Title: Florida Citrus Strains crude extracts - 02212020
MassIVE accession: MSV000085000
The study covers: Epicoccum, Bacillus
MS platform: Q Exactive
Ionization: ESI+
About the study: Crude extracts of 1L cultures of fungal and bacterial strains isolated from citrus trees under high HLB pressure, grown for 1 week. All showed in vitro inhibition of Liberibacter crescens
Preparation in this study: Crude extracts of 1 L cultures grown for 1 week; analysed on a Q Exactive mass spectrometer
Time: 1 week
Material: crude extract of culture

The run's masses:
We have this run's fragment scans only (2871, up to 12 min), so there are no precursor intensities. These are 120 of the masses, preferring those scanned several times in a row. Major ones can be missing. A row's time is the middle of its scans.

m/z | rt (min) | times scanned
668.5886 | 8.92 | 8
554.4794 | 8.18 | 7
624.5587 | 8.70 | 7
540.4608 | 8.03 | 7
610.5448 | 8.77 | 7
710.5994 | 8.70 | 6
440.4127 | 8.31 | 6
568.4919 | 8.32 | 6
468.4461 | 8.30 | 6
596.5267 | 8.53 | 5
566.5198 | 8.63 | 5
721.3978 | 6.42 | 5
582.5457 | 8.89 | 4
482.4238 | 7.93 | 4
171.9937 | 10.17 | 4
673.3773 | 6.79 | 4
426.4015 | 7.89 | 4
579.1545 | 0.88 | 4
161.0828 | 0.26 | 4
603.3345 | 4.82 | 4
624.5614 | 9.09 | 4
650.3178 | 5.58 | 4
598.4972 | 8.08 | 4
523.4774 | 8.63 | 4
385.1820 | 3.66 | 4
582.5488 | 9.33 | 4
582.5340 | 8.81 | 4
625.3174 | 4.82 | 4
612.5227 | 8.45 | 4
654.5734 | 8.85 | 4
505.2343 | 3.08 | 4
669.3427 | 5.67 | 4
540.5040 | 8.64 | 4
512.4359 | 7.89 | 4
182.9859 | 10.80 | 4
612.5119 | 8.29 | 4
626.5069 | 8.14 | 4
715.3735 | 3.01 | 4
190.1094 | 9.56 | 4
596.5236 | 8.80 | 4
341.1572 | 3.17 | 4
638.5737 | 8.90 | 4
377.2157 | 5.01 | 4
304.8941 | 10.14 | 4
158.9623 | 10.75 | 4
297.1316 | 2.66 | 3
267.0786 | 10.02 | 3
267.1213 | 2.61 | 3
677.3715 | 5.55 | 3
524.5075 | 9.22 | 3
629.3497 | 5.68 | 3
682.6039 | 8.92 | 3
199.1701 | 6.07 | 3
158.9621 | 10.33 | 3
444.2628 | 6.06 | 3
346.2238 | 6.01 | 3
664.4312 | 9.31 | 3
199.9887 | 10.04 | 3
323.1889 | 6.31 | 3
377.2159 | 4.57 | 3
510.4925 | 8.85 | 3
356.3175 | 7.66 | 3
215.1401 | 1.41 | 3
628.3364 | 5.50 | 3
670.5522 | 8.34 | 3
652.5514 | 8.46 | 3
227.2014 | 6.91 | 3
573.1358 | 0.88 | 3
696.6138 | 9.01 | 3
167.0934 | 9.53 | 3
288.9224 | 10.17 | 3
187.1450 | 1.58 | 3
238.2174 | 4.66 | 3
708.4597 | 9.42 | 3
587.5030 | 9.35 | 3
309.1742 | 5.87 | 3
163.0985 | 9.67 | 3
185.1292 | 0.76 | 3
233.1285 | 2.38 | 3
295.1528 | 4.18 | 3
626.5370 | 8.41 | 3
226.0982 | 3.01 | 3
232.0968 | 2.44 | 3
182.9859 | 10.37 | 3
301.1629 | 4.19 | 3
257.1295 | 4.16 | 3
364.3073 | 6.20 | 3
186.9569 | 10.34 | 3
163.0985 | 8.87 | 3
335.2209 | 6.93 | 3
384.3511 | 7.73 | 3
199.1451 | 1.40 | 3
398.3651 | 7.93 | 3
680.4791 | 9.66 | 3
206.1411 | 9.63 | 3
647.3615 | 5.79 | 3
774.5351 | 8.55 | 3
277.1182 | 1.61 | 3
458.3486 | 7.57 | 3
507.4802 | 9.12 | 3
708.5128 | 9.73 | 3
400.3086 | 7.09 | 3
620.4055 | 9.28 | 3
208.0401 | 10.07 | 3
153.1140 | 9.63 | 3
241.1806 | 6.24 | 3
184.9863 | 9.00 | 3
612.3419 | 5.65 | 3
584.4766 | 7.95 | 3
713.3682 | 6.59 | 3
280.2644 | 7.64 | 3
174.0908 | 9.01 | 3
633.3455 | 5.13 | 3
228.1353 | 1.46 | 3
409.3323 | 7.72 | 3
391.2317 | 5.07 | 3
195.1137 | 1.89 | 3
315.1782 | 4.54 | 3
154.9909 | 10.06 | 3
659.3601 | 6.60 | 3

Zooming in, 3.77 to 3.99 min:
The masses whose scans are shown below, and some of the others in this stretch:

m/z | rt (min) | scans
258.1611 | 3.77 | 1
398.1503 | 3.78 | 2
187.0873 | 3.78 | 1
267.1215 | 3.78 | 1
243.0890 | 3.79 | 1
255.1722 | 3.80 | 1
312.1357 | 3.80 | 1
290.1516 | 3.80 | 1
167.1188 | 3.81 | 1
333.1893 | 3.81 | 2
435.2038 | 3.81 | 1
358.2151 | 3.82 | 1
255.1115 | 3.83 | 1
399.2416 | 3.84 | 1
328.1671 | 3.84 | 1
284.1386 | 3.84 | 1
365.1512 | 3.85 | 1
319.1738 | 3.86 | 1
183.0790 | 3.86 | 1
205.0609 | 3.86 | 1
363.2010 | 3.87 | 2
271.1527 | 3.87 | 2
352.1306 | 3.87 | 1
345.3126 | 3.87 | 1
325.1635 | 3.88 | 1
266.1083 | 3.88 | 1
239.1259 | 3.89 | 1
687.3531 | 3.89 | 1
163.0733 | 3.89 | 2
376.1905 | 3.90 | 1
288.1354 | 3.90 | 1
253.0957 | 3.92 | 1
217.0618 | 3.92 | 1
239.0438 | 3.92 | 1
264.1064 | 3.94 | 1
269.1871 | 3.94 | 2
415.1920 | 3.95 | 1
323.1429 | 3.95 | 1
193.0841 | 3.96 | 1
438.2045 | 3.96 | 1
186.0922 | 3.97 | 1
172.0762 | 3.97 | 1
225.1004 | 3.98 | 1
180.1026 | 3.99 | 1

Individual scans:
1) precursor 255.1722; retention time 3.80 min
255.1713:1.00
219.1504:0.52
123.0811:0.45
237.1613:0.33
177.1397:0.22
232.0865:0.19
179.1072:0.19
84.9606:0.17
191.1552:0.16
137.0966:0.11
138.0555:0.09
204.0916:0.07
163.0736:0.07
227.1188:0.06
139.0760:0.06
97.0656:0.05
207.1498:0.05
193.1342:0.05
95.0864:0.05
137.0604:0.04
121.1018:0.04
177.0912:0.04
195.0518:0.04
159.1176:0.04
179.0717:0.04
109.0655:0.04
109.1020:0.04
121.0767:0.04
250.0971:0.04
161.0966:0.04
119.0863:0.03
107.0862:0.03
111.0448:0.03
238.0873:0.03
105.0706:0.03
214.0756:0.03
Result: Losses from the precursor: H2O to 237.1613, 2 H2O to 219.1504, CH2O2 + H2O to 191.1552. Small ions: 138.0555 C7H8NO2+, 137.0966 C9H13O+, 123.0811 C8H11O+, 97.0656 C6H9O+, 95.0864 C7H11+. Formula candidates: C13H23N2O3+ 0.66. The first would be C13H22N2O3 as [M+H]+.

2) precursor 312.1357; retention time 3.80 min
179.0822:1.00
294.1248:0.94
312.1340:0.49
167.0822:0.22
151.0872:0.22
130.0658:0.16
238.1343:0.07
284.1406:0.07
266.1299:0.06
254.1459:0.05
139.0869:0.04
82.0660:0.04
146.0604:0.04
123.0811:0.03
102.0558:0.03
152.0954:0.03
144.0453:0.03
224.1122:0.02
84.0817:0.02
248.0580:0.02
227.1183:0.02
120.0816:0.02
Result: C17H18N3O3+; most likely C17H17N3O3 as [M+H]+. No structure assigned. Estimated probability 0.93. Likely class: Indoles and derivatives.

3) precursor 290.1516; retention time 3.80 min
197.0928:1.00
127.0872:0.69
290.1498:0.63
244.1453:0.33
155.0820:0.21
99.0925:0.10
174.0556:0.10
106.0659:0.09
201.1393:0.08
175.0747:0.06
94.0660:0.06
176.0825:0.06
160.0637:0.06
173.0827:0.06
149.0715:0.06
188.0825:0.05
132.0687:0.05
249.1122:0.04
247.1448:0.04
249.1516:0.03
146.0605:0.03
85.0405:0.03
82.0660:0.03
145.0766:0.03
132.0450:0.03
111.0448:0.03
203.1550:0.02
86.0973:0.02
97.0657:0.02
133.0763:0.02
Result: C15H20N3O3+; most likely C15H19N3O3 as [M+H]+. No structure assigned. Estimated probability 0.91.

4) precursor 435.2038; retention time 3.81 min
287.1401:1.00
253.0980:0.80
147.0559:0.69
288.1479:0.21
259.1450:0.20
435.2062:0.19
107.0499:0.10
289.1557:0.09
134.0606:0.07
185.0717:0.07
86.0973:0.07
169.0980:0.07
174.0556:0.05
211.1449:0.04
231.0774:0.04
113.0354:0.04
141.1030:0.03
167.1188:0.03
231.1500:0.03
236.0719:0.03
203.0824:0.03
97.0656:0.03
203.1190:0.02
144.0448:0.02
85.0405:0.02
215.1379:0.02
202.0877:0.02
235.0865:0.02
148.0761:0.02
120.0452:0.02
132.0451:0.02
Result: Ion formula probably C24H27N4O4+. Estimated probability 0.61.
Ranked candidates for C24H26N4O4 [M+H]+: O=C(CCC(=O)N1CC(=O)Nc2ccccc21)Nc1cccc(CN2CCCCC2=O)c1: 0.06; Cc1c(NC(=O)CCC(=O)N2CC(=O)Nc3ccccc32)cccc1C(=O)N1CCCC1: 0.04; none of these: 0.90

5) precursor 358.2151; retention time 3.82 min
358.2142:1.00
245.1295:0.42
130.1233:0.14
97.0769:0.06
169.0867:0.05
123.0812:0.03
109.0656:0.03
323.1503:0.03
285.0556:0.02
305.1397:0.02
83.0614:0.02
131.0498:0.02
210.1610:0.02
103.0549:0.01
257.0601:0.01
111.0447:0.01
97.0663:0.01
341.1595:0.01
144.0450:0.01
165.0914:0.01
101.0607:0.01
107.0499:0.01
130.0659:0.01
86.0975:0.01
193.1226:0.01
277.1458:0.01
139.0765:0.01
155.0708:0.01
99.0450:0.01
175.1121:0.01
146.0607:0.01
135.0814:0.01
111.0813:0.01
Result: Small ions: 130.1233 C7H16NO+, 123.0812 C8H11O+, 109.0656 C7H9O+, 97.0769 C5H9N2+.

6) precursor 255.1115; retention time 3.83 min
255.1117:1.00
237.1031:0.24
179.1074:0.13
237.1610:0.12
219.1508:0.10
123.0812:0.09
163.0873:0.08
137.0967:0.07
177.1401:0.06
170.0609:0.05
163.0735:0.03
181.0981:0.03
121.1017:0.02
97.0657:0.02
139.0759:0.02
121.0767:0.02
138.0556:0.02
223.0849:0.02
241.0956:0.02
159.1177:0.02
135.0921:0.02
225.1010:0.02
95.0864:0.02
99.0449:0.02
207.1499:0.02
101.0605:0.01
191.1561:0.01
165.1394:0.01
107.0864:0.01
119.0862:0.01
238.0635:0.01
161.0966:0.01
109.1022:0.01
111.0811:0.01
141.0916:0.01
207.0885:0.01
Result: Small ions: 137.0967 C9H13O+, 123.0812 C8H11O+, 121.1017 C9H13+, 121.0767 C7H9N2+, 97.0657 C6H9O+.

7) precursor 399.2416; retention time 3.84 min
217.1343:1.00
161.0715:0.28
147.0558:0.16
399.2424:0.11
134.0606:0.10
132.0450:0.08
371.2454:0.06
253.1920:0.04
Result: Formula candidates: C22H31N4O3+ 0.23.

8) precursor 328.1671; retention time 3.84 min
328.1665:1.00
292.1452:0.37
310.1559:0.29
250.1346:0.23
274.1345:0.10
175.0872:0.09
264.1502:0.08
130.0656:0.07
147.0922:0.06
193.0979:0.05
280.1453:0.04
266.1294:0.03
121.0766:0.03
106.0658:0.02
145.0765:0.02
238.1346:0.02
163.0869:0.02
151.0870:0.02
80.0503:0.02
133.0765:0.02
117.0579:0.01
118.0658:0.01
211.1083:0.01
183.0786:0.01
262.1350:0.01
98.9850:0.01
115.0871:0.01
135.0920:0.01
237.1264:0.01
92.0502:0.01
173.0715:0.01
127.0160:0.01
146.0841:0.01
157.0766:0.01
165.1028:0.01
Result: C18H22N3O3+; most likely C18H21N3O3 as [M+H]+. No structure assigned. Estimated probability 0.83.

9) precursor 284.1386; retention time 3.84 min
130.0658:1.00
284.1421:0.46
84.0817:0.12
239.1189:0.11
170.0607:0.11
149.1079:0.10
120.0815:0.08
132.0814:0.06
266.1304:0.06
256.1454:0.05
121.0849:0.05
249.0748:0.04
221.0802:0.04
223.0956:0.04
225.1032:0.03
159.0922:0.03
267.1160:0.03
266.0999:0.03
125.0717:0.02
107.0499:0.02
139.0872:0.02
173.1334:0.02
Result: Small ions: 149.1079 C9H13N2+, 132.0814 C9H10N+, 130.0658 C9H8N+, 120.0815 C8H10N+, 84.0817 C5H10N+.

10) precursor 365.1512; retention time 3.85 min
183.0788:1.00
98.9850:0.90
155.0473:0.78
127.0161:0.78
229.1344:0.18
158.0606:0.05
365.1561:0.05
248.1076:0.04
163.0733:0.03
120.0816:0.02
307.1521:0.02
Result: The ion is C12H31O8P2+. Estimated probability 1.00. Likely class: Organic phosphoric acids and derivatives.

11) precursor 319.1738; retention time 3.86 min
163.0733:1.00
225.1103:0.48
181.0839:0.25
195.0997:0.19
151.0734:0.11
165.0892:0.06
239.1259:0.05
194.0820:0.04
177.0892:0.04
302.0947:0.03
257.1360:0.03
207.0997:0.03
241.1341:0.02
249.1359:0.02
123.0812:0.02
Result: [M+H]+ of C11H22N6O5; a weak lead is COCN(CO)c1nc(NCO)nc(N(COC)COC)n1 or something close to it. Estimated probability 0.52.
Ranked candidates for C11H22N6O5 [M+H]+: COCN(CO)c1nc(NCO)nc(N(COC)COC)n1: 0.30; COCNc1nc(N(CO)COC)nc(N(CO)COC)n1: 0.24; none of these: 0.46

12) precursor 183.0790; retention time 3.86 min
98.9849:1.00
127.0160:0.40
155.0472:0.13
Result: [M+H]+ of C6H15O4P: Triethyl phosphate, CCOP(=O)(OCC)OCC. Estimated probability 0.98. Likely class: Organic phosphoric acids and derivatives.
Ranked candidates for C6H15O4P [M+H]+: Triethyl phosphate, CCOP(=O)(OCC)OCC: 0.98; none of these: 0.02

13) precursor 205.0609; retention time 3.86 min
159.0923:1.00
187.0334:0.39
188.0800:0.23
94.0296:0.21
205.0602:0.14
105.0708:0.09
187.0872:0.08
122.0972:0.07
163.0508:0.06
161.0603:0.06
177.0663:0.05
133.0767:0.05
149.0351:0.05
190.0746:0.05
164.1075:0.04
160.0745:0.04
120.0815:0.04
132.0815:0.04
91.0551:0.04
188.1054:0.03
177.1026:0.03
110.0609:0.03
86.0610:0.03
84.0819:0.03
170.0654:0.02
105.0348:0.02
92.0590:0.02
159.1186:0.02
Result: Elutes with scan 12, and together they fit one molecule, C6H15O4P, as [M+H]+ there and [M+Na]+ here. The ion is then C6H15NaO4P+.

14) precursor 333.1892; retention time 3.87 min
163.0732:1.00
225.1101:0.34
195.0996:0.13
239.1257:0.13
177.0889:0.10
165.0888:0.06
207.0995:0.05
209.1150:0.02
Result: C12H25N6O5+; most likely C12H24N6O5 as [M+H]+. No structure assigned. Estimated probability 0.98.
Ranked candidates for C12H24N6O5 [M+H]+: COCN(COC)c1nc(NCO)nc(N(COC)COC)n1: 0.47; COCNc1nc(N(CO)COC)nc(N(COC)COC)n1: 0.30; none of these: 0.23

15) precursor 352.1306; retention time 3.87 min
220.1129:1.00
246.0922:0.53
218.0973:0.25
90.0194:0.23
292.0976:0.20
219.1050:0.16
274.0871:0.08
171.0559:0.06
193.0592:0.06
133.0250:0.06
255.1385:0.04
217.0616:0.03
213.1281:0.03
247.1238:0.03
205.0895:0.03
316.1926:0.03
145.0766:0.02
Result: Probably not a sample metabolite as such: calcium adduct ion, CaC12H26NO8+. Estimated probability 0.53.

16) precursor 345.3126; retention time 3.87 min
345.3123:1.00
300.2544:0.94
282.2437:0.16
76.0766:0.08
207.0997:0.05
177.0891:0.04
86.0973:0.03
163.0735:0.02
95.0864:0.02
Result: Losses from the precursor: C2H7N to 300.2544. Small ions: 76.0766 C3H10NO+. Formula candidates: C19H41N2O3+ 0.57. The first would be C19H40N2O3 as [M+H]+.

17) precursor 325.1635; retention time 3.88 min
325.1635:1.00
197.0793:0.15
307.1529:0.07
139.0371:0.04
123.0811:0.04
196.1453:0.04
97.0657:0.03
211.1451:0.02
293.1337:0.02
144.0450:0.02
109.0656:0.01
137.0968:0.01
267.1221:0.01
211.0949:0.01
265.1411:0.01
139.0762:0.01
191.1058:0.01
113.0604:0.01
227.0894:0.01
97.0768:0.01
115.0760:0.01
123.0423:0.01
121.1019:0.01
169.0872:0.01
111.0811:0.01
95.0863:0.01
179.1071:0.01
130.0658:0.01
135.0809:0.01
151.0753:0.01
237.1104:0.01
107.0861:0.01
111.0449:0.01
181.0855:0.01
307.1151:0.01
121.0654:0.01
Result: Losses from the precursor: H2O to 307.1529. Ion formula probably C15H26NaO6+. The call may need more than this one scan. Estimated probability 0.64.

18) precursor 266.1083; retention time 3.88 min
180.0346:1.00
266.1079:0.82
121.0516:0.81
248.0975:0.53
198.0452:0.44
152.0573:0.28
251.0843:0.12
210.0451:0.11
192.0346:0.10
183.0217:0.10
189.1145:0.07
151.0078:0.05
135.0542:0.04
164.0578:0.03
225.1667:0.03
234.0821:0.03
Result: The ion is C11H16N5OS+. Estimated probability 0.97. Likely class: Imidazopyrimidines.

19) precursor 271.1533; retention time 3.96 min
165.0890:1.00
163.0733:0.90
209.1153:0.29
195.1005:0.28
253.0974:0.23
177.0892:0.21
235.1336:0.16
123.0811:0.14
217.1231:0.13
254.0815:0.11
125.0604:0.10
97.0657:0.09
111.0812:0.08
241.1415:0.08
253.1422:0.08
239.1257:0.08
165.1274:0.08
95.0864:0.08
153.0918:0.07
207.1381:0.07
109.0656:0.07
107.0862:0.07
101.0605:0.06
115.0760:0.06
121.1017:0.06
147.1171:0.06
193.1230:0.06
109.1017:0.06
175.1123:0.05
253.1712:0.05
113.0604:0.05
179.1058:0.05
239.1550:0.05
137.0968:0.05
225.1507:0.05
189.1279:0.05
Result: Ion formula probably C12H24NaO5+. Estimated probability 0.56.

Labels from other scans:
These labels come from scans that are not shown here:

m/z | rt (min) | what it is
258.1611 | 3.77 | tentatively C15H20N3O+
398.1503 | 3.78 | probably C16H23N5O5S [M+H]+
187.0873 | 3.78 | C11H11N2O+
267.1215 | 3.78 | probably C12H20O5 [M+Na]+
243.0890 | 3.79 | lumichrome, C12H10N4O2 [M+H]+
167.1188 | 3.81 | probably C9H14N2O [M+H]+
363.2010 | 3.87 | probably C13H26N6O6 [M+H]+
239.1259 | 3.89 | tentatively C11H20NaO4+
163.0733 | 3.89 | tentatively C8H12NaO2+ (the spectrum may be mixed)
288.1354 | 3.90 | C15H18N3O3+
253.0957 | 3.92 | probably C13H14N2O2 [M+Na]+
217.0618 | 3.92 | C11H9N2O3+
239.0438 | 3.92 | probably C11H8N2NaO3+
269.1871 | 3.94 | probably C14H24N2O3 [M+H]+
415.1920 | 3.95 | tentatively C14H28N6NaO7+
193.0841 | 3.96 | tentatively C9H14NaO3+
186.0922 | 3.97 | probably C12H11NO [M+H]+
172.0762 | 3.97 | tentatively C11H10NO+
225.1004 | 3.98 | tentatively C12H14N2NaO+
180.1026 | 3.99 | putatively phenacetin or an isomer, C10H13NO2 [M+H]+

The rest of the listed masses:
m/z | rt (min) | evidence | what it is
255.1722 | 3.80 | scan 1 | unassigned
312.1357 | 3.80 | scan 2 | probably C17H17N3O3 [M+H]+
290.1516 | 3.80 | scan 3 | probably C15H19N3O3 [M+H]+
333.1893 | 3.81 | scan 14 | probably C12H24N6O5 [M+H]+
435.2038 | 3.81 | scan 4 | tentatively C24H27N4O4+
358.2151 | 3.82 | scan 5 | unassigned
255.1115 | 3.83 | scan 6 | unassigned
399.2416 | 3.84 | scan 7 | unassigned
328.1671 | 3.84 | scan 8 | probably C18H21N3O3 [M+H]+
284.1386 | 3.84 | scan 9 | unassigned
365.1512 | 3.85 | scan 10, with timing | probably [2M+H]+ of the molecule that gives 183.0790 (Triethyl phosphate), usually a lab contaminant
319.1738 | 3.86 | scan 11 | tentatively COCN(CO)c1nc(NCO)nc(N(COC)COC)n1 or an isomer, C11H22N6O5 [M+H]+, usually a lab contaminant
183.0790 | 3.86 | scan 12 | Triethyl phosphate, C6H15O4P [M+H]+, usually a lab contaminant
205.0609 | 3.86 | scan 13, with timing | probably [M+Na]+ of the molecule that gives 183.0790 (Triethyl phosphate), usually a lab contaminant
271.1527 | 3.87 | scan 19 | tentatively C12H24NaO5+
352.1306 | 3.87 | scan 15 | probably a calcium adduct ion
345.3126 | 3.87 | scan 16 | unassigned
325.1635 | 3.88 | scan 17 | tentatively C15H26NaO6+
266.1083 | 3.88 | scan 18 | C11H16N5OS+
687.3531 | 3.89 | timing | probably [2M+Na]+ of the molecule that gives 333.1893 (C12H24N6O5)
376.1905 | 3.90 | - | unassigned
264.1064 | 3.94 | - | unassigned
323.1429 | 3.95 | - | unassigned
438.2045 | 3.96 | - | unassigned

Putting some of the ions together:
- At 3.81 min, 2 masses probably come from one molecule, C12H24N6O5: 333.1893 [M+H]+ and 687.3531 [2M+Na]+.
- At 3.86 min, 3 masses probably come from one molecule, Triethyl phosphate (C6H15O4P), usually a lab contaminant: 183.0790 [M+H]+, 205.0609 [M+Na]+ and 365.1512 [2M+H]+.